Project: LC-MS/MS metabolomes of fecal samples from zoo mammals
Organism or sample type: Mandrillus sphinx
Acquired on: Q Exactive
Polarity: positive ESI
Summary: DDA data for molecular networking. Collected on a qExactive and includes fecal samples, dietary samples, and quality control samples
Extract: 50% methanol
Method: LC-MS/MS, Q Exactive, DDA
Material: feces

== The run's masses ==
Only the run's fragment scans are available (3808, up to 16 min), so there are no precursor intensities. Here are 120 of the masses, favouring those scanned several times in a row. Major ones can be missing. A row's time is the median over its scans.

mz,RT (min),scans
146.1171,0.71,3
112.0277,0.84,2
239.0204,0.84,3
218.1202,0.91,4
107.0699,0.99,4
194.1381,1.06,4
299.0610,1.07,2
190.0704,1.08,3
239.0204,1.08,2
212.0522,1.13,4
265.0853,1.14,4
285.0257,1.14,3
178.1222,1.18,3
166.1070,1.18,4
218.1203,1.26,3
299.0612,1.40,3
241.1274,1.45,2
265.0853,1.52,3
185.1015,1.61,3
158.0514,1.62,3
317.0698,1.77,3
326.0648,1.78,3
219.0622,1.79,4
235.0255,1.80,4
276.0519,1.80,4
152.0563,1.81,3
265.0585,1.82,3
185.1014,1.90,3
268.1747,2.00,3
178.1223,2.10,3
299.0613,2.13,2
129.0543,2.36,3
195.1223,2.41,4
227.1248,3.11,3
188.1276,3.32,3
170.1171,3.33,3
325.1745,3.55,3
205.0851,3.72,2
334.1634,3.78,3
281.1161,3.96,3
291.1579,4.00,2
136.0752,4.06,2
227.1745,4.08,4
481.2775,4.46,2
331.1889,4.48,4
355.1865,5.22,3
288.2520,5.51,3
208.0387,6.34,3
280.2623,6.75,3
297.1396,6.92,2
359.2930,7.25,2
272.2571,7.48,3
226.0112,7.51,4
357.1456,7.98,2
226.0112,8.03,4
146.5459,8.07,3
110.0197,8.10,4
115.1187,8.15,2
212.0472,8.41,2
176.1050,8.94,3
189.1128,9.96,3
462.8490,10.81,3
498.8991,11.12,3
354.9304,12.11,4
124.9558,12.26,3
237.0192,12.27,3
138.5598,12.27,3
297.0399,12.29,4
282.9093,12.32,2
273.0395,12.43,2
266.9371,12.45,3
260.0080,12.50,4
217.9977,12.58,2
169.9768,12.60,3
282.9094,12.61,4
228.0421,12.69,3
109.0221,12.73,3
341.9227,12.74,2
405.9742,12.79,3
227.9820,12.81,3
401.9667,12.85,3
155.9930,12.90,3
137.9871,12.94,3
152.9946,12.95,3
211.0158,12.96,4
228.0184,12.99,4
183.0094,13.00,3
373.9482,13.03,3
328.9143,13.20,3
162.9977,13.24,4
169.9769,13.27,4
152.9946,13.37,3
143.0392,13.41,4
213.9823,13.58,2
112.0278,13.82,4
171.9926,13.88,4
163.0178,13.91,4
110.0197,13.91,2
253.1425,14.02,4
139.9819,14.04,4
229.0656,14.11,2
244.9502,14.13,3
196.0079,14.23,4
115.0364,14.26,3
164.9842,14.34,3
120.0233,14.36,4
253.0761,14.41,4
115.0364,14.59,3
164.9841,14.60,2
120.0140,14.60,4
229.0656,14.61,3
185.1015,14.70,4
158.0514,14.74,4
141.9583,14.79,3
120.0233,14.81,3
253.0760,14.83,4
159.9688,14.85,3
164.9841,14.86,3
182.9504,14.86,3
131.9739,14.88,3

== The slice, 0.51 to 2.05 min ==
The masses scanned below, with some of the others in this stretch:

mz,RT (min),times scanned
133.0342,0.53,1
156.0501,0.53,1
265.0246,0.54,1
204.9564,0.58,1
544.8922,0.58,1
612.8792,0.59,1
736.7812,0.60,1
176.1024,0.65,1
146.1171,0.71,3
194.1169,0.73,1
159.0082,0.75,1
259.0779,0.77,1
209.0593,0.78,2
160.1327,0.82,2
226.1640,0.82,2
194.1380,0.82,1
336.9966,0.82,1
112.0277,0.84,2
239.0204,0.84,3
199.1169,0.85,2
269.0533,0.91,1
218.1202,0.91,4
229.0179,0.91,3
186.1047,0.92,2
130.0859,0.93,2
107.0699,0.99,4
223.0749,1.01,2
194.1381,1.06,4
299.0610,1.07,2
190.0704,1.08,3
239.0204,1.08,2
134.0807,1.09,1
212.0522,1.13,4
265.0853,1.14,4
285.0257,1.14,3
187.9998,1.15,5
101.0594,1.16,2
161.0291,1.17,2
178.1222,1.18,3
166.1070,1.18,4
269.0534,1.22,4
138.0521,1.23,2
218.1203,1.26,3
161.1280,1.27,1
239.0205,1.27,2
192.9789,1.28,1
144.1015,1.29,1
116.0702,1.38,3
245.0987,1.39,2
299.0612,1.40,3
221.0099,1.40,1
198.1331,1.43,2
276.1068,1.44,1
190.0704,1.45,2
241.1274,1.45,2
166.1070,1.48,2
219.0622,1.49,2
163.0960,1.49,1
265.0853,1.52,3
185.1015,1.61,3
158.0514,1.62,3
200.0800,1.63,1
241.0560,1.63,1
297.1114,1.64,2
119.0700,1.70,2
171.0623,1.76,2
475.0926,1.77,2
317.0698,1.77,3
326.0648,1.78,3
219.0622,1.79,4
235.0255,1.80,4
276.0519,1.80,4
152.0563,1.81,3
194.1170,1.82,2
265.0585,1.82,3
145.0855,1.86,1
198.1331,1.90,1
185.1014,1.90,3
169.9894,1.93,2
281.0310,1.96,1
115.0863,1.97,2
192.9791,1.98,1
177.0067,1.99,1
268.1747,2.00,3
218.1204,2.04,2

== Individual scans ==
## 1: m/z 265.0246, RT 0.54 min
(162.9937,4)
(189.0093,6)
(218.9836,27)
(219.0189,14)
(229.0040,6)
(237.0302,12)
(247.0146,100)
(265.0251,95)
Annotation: Formula candidates: C12H10O5P+, score 0.14. Losses from the precursor: H2O to 247.0146, CO to 237.0302, CH2O2 to 219.0189, C2H6O to 218.9836.

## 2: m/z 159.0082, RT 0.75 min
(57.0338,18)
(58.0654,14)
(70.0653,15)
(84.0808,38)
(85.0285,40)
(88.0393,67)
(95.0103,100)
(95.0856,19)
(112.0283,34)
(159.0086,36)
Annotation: Low-mass fragments fit 85.0285 C4H5O2+.

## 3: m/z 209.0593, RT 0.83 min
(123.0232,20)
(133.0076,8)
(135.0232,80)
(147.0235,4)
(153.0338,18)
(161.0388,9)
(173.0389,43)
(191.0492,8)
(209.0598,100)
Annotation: Probably not a sample metabolite as such: calcium adduct ion, CaC8H13N2O2+. This scan alone may not settle the call.

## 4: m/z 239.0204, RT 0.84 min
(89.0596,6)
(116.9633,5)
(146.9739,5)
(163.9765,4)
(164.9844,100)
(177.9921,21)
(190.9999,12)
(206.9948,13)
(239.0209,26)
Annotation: Probably not a sample metabolite as such: iron adduct ion, FeC6H15O6+.

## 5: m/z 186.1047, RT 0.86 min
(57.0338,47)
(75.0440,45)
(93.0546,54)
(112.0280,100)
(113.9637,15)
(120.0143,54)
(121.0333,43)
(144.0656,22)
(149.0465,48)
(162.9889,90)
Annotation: No annotation.

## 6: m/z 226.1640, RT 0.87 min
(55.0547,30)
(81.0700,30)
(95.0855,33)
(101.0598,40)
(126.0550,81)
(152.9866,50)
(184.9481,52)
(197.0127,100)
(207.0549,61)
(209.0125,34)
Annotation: Low-mass fragments fit 95.0855 C7H11+, 81.0700 C6H9+, 55.0547 C4H7+.

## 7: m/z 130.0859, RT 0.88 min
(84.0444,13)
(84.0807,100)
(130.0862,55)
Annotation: [M+H]+ of C6H11NO2; best candidate, uncertain: Pipecolic acid, O=C(O)C1CCCCN1. Likely class: Carboxylic acids and derivatives.
Peak assignments: 130.0862 = precursor | 84.0807 = C5H10N+ loss of CH2O2 | 84.0444 = C4H6NO+ loss of C2H6O
Candidates for C6H11NO2 [M+H]+, with the chance of each: Pipecolic acid, O=C(O)C1CCCCN1 0.69 | other 0.31

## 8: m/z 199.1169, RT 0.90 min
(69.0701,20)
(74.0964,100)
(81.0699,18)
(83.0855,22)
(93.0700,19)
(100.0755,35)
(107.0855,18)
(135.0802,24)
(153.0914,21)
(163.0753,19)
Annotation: Composition C7H19O6+; not identified further. This ion alone may not settle the call. Some main peaks are unassigned, so the spectrum may be mixed.

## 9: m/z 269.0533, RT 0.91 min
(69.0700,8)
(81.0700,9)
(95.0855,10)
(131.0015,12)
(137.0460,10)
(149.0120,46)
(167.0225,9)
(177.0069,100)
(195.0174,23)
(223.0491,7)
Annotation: Likely metal adduct ion. This scan alone may not settle the call.

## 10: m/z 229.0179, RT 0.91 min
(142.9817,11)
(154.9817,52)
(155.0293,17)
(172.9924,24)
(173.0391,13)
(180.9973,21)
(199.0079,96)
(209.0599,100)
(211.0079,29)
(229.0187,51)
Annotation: Losses from the precursor: H2O to 211.0079, CH2O to 199.0079.

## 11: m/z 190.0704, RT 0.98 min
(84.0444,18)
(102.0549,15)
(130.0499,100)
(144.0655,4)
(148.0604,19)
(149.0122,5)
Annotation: N-acetyl-dl-glutamic acid, C7H11NO5, [M+H]+, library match (level 2). SMILES CC(=O)NC(CCC(=O)O)C(=O)O. Belongs to Organic acids and derivatives / Carboxylic acids and derivatives.
Peak assignments: 148.0604 = C5H10NO4+ loss of C2H2O | 144.0655 = C6H10NO3+ loss of CH2O2 | 130.0499 = C5H8NO3+ from *CC(NC(C)=O)C(=O)O | 102.0549 = C4H8NO2+ loss of C3H4O3 | 84.0444 = C4H6NO+

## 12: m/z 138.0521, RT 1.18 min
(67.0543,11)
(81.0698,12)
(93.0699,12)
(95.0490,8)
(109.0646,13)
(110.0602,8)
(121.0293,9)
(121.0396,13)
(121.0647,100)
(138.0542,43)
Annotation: Composition C5H9NNaO2+; not identified further. This ion alone may not settle the call.

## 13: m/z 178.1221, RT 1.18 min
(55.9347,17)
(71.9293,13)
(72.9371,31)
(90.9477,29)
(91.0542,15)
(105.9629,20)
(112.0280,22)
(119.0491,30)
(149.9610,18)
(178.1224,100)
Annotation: Best ion formula, uncertain: C11H16NO+.

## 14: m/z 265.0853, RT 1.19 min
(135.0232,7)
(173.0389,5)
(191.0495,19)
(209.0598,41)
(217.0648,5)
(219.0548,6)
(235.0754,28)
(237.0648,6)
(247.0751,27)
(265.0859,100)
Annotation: Probably not a sample metabolite as such: calcium adduct ion, CaC12H16N3Na+. This scan alone may not settle the call.

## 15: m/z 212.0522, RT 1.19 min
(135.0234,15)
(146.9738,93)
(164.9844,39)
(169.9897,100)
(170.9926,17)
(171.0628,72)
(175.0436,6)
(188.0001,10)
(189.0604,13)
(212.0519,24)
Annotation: This mass peaks at the same time as that of scan 11, and the two masses fit one molecule, C7H11NO5, as [M+H]+ there and [M+Na]+ here. That would make the ion C7H11NNaO5+.

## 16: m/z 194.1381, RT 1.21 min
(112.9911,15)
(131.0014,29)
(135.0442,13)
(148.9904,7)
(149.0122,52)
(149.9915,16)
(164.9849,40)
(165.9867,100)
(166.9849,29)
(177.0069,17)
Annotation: Best ion formula, uncertain: C8H20NO4+. This ion alone may not settle the call. Some main peaks are unassigned, so the spectrum may be mixed.

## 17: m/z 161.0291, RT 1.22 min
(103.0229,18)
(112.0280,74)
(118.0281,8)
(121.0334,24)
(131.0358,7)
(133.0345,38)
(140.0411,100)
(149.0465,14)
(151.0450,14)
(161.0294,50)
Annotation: Probably not a sample metabolite as such: magnesium adduct ion, MgC5H8NO2Na+.

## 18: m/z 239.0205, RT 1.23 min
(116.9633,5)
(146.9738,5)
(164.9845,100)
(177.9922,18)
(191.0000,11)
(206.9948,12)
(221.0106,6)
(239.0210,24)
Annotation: Probably not a sample metabolite as such: iron adduct ion, FeC6H15O6+.

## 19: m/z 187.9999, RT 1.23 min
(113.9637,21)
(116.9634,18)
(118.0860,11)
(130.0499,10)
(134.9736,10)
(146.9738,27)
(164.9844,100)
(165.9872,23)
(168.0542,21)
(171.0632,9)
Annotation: Probably not a sample metabolite as such: iron adduct ion, FeC5H10NO3+.

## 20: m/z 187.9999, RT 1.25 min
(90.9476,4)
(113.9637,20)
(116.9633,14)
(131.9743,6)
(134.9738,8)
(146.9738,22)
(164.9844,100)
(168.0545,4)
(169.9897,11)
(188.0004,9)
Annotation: Likely inorganic or metal-containing ion.

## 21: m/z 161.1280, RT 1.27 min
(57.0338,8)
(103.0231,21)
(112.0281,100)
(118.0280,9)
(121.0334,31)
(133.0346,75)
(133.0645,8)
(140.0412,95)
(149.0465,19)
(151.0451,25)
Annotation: Best ion formula, uncertain: C7H17N2O2+. This ion alone may not settle the call. Some main peaks are unassigned, so the spectrum may be mixed.

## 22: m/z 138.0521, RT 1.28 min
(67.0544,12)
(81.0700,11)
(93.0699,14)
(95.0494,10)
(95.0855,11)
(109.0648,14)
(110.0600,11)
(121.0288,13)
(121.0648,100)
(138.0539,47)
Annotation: Composition C5H9NNaO2+; not identified further. This ion alone may not settle the call.

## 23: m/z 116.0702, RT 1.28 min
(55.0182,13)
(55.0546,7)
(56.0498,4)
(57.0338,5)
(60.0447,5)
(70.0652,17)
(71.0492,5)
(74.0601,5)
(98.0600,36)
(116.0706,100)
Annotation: Level 3: related to the [M+H]+ ion of 5-aminolevulinic acid, NCC(=O)CCC(=O)O, with -O (-15.9949 Da). That gives C5H9NO2 ([M+H]+). The link is tentative.
Peak assignments: 116.0706 = precursor | 98.0600 = C5H8NO+ loss of H2O | 71.0492 = C4H7O+ loss of CH3NO | 70.0652 = C4H8N+ loss of CH2O2 | 60.0447 = C2H6NO+ loss of C3H4O | 57.0338 = C3H5O+ loss of C2H5NO | 56.0498 = C3H6N+ loss of C2H4O2 | 55.0546 = C4H7+ loss of CH3NO2 | 55.0182 = C3H3O+ loss of C2H7NO

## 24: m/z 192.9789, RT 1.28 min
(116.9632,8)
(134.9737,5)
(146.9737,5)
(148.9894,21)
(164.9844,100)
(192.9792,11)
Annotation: Likely inorganic or metal-containing ion.

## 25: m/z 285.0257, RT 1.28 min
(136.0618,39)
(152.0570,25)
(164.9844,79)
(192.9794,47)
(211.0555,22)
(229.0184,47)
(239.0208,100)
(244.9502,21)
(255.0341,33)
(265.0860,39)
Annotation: Losses from the precursor: CH2O2 to 239.0208. Low-mass fragments fit 136.0618 C5H6N5+.

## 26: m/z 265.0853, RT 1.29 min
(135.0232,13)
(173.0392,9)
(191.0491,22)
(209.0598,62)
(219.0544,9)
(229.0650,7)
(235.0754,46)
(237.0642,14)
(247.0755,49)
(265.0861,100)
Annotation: Probably not a sample metabolite as such: calcium adduct ion, CaC12H16N3Na+. This scan alone may not settle the call.

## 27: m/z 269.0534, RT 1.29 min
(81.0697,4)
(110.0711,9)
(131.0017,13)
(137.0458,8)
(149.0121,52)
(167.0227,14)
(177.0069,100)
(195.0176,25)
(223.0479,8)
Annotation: Likely metal adduct ion.

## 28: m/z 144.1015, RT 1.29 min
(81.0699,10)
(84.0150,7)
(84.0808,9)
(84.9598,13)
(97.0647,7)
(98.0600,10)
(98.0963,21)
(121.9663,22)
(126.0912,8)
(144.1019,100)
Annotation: Composition C7H14NO2+; not identified further.
Peak assignments: 144.1019 = precursor | 126.0912 = C7H12NO+ loss of H2O | 98.0963 = C6H12N+ loss of CH2O2 | 98.0600 = C5H8NO+ loss of C2H6O | 97.0647 = C6H9O+ loss of CH5NO | 84.0808 = C5H10N+ loss of C2H4O2 | 81.0699 = C6H9+ loss of CH5NO2

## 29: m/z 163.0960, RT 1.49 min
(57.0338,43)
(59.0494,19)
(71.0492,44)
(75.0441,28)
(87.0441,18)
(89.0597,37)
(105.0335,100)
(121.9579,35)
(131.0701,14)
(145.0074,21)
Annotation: Composition C7H15O4+; not identified further. This ion alone may not settle the call.
Peak assignments: 131.0701 = C6H11O3+ loss of CH4O | 89.0597 = C4H9O2+ loss of C3H6O2 | 87.0441 = C4H7O2+ loss of C3H8O2 | 75.0441 = C3H7O2+ loss of C4H8O2 | 71.0492 = C4H7O+ loss of C3H8O3 | 59.0494 = C3H7O+ | 57.0338 = C3H5O+

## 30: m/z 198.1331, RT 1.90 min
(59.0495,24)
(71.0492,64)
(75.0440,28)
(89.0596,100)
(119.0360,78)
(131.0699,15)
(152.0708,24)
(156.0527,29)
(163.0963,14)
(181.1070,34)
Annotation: Ion C7H20NO5+, likely [M+NH4]+ of C7H16O5; structure open. Likely class: Glycerolipids.
Peak assignments: 181.1070 = C7H17O5+ loss of NH3 | 163.0963 = C7H15O4+ loss of H2O + NH3 | 131.0699 = C6H11O3+ | 89.0596 = C4H9O2+ | 75.0440 = C3H7O2+ | 71.0492 = C4H7O+ | 59.0495 = C3H7O+
Candidates for C7H16O5 [M+NH4]+, with the chance of each: 3-(2-hydroxy-3-methoxypropoxy)propane-1,2-diol, COCC(O)COCC(O)CO 0.09 | 3-[(2S)-3-hydroxy-2-methoxypropoxy]propane-1,2-diol, COC(CO)COCC(O)CO 0.07 | other 0.84

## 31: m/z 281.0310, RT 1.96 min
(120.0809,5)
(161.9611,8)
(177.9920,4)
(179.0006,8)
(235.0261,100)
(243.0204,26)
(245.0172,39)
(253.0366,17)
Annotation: Losses from the precursor: CO to 253.0366, CH2O2 to 235.0261.

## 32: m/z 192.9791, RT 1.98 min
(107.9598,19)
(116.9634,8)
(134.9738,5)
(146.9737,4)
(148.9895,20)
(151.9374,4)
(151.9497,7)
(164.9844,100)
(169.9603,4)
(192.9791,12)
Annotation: Likely inorganic or metal-containing ion.

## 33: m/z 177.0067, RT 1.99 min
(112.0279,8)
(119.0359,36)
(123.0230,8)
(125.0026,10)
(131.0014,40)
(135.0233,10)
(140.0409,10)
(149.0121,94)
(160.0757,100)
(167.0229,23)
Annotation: Probably not a sample metabolite as such: calcium adduct ion, CaC5H8NO2Na+.

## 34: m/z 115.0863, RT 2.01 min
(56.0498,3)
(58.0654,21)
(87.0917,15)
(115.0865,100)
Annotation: [M+H]+ of C5H10N2O; best candidate, uncertain: 1,3-Dimethyl-2-imidazolidinone, CN1CCN(C)C1=O.
Peak assignments: 115.0865 = precursor | 87.0917 = C4H11N2+ loss of CO | 58.0654 = C3H8N+ loss of C2H3NO | 56.0498 = C3H6N+ loss of C2H5NO
Candidates for C5H10N2O [M+H]+, with the chance of each: 1,3-Dimethyl-2-imidazolidinone, CN1CCN(C)C1=O 0.68 | 1-methylpiperazin-2-one, CN1CCNCC1=O 0.07 | other 0.25

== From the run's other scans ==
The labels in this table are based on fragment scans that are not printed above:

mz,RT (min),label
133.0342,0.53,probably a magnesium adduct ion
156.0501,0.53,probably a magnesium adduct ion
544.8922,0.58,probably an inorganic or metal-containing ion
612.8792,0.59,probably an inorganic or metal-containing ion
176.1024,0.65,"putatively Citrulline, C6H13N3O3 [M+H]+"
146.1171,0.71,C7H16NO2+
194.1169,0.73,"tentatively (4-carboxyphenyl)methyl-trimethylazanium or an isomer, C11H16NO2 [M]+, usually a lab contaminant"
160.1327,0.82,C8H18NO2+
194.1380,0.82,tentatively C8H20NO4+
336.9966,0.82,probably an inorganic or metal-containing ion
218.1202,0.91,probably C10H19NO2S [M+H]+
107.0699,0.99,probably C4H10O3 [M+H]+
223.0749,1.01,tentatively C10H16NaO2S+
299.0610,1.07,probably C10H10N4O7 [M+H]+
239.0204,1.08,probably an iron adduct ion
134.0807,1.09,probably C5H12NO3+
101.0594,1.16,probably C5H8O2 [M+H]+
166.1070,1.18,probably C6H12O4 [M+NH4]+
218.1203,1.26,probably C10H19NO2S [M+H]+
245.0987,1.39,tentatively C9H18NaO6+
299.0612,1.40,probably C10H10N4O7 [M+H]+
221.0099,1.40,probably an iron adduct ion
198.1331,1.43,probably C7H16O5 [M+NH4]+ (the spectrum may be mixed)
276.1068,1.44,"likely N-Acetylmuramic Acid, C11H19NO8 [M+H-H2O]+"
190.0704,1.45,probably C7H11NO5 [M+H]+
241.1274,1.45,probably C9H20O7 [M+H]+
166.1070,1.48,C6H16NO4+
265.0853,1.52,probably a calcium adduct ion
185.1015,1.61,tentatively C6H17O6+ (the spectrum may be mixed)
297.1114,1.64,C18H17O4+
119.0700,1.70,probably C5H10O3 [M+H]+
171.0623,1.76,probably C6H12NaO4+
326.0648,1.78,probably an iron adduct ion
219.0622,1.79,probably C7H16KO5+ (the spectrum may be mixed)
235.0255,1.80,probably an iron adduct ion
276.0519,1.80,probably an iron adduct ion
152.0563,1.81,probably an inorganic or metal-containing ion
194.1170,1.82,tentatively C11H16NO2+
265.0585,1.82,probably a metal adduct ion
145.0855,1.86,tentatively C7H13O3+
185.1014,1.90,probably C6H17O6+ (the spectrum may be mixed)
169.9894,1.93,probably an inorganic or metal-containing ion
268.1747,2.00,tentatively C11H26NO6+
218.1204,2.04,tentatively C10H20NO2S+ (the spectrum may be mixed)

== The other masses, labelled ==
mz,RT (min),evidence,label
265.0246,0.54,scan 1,unknown
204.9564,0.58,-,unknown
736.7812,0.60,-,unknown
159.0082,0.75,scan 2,unknown
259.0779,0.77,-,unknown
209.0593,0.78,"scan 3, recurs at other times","probably a calcium adduct ion (perhaps background, or a peak's tail)"
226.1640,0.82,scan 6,unknown
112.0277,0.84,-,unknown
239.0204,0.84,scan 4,probably an iron adduct ion
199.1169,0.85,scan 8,probably C7H19O6+ (the spectrum may be mixed)
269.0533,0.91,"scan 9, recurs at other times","probably a metal adduct ion (perhaps background, or a peak's tail)"
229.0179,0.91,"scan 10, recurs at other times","unknown (perhaps background, or a peak's tail)"
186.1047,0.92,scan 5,unknown
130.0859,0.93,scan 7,"tentatively Pipecolic acid, C6H11NO2 [M+H]+"
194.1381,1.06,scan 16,tentatively C8H20NO4+ (the spectrum may be mixed)
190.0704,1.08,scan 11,"putatively N-acetyl-dl-glutamic acid, C7H11NO5 [M+H]+"
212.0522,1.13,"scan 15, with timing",probably [M+Na]+ of the molecule that gives 190.0704 (putatively N-acetyl-dl-glutamic acid)
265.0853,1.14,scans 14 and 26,probably a calcium adduct ion
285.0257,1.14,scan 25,unknown
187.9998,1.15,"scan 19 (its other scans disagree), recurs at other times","probably an iron adduct ion (perhaps background, or a peak's tail)"
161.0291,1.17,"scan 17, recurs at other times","probably a magnesium adduct ion (perhaps background, or a peak's tail)"
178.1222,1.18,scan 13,tentatively C11H16NO+
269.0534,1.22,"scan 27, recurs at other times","probably a metal adduct ion (perhaps background, or a peak's tail)"
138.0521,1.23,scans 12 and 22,probably C5H9NNaO2+
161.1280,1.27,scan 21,tentatively C7H17N2O2+ (the spectrum may be mixed)
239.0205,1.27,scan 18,probably an iron adduct ion
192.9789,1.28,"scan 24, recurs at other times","probably an inorganic or metal-containing ion (perhaps background, or a peak's tail)"
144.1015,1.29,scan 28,C7H14NO2+
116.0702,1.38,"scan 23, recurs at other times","probably C5H9NO2 [M+H]+ (perhaps background, or a peak's tail)"
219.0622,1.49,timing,probably [M+K]+ of the molecule that gives 198.1331 (C7H16O5)
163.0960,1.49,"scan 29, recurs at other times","probably C7H15O4+ (perhaps background, or a peak's tail)"
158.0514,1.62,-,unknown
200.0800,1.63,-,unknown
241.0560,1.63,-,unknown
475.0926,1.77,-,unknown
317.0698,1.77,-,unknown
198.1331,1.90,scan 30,probably C7H16O5 [M+NH4]+
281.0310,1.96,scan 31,unknown
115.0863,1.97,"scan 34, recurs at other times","tentatively 1,3-Dimethyl-2-imidazolidinone, C5H10N2O [M+H]+ (perhaps background, or a peak's tail)"
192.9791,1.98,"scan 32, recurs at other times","probably an inorganic or metal-containing ion (perhaps background, or a peak's tail)"
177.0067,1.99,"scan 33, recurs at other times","probably a calcium adduct ion (perhaps background, or a peak's tail)"

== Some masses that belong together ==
- At 1.08 min, 2 masses probably come from one molecule, putatively N-acetyl-dl-glutamic acid (C7H11NO5): 190.0704 [M+H]+ and 212.0522 [M+Na]+.
- At 1.43 min, 2 masses probably come from one molecule, C7H16O5: 198.1331 [M+NH4]+ and 219.0622 [M+K]+.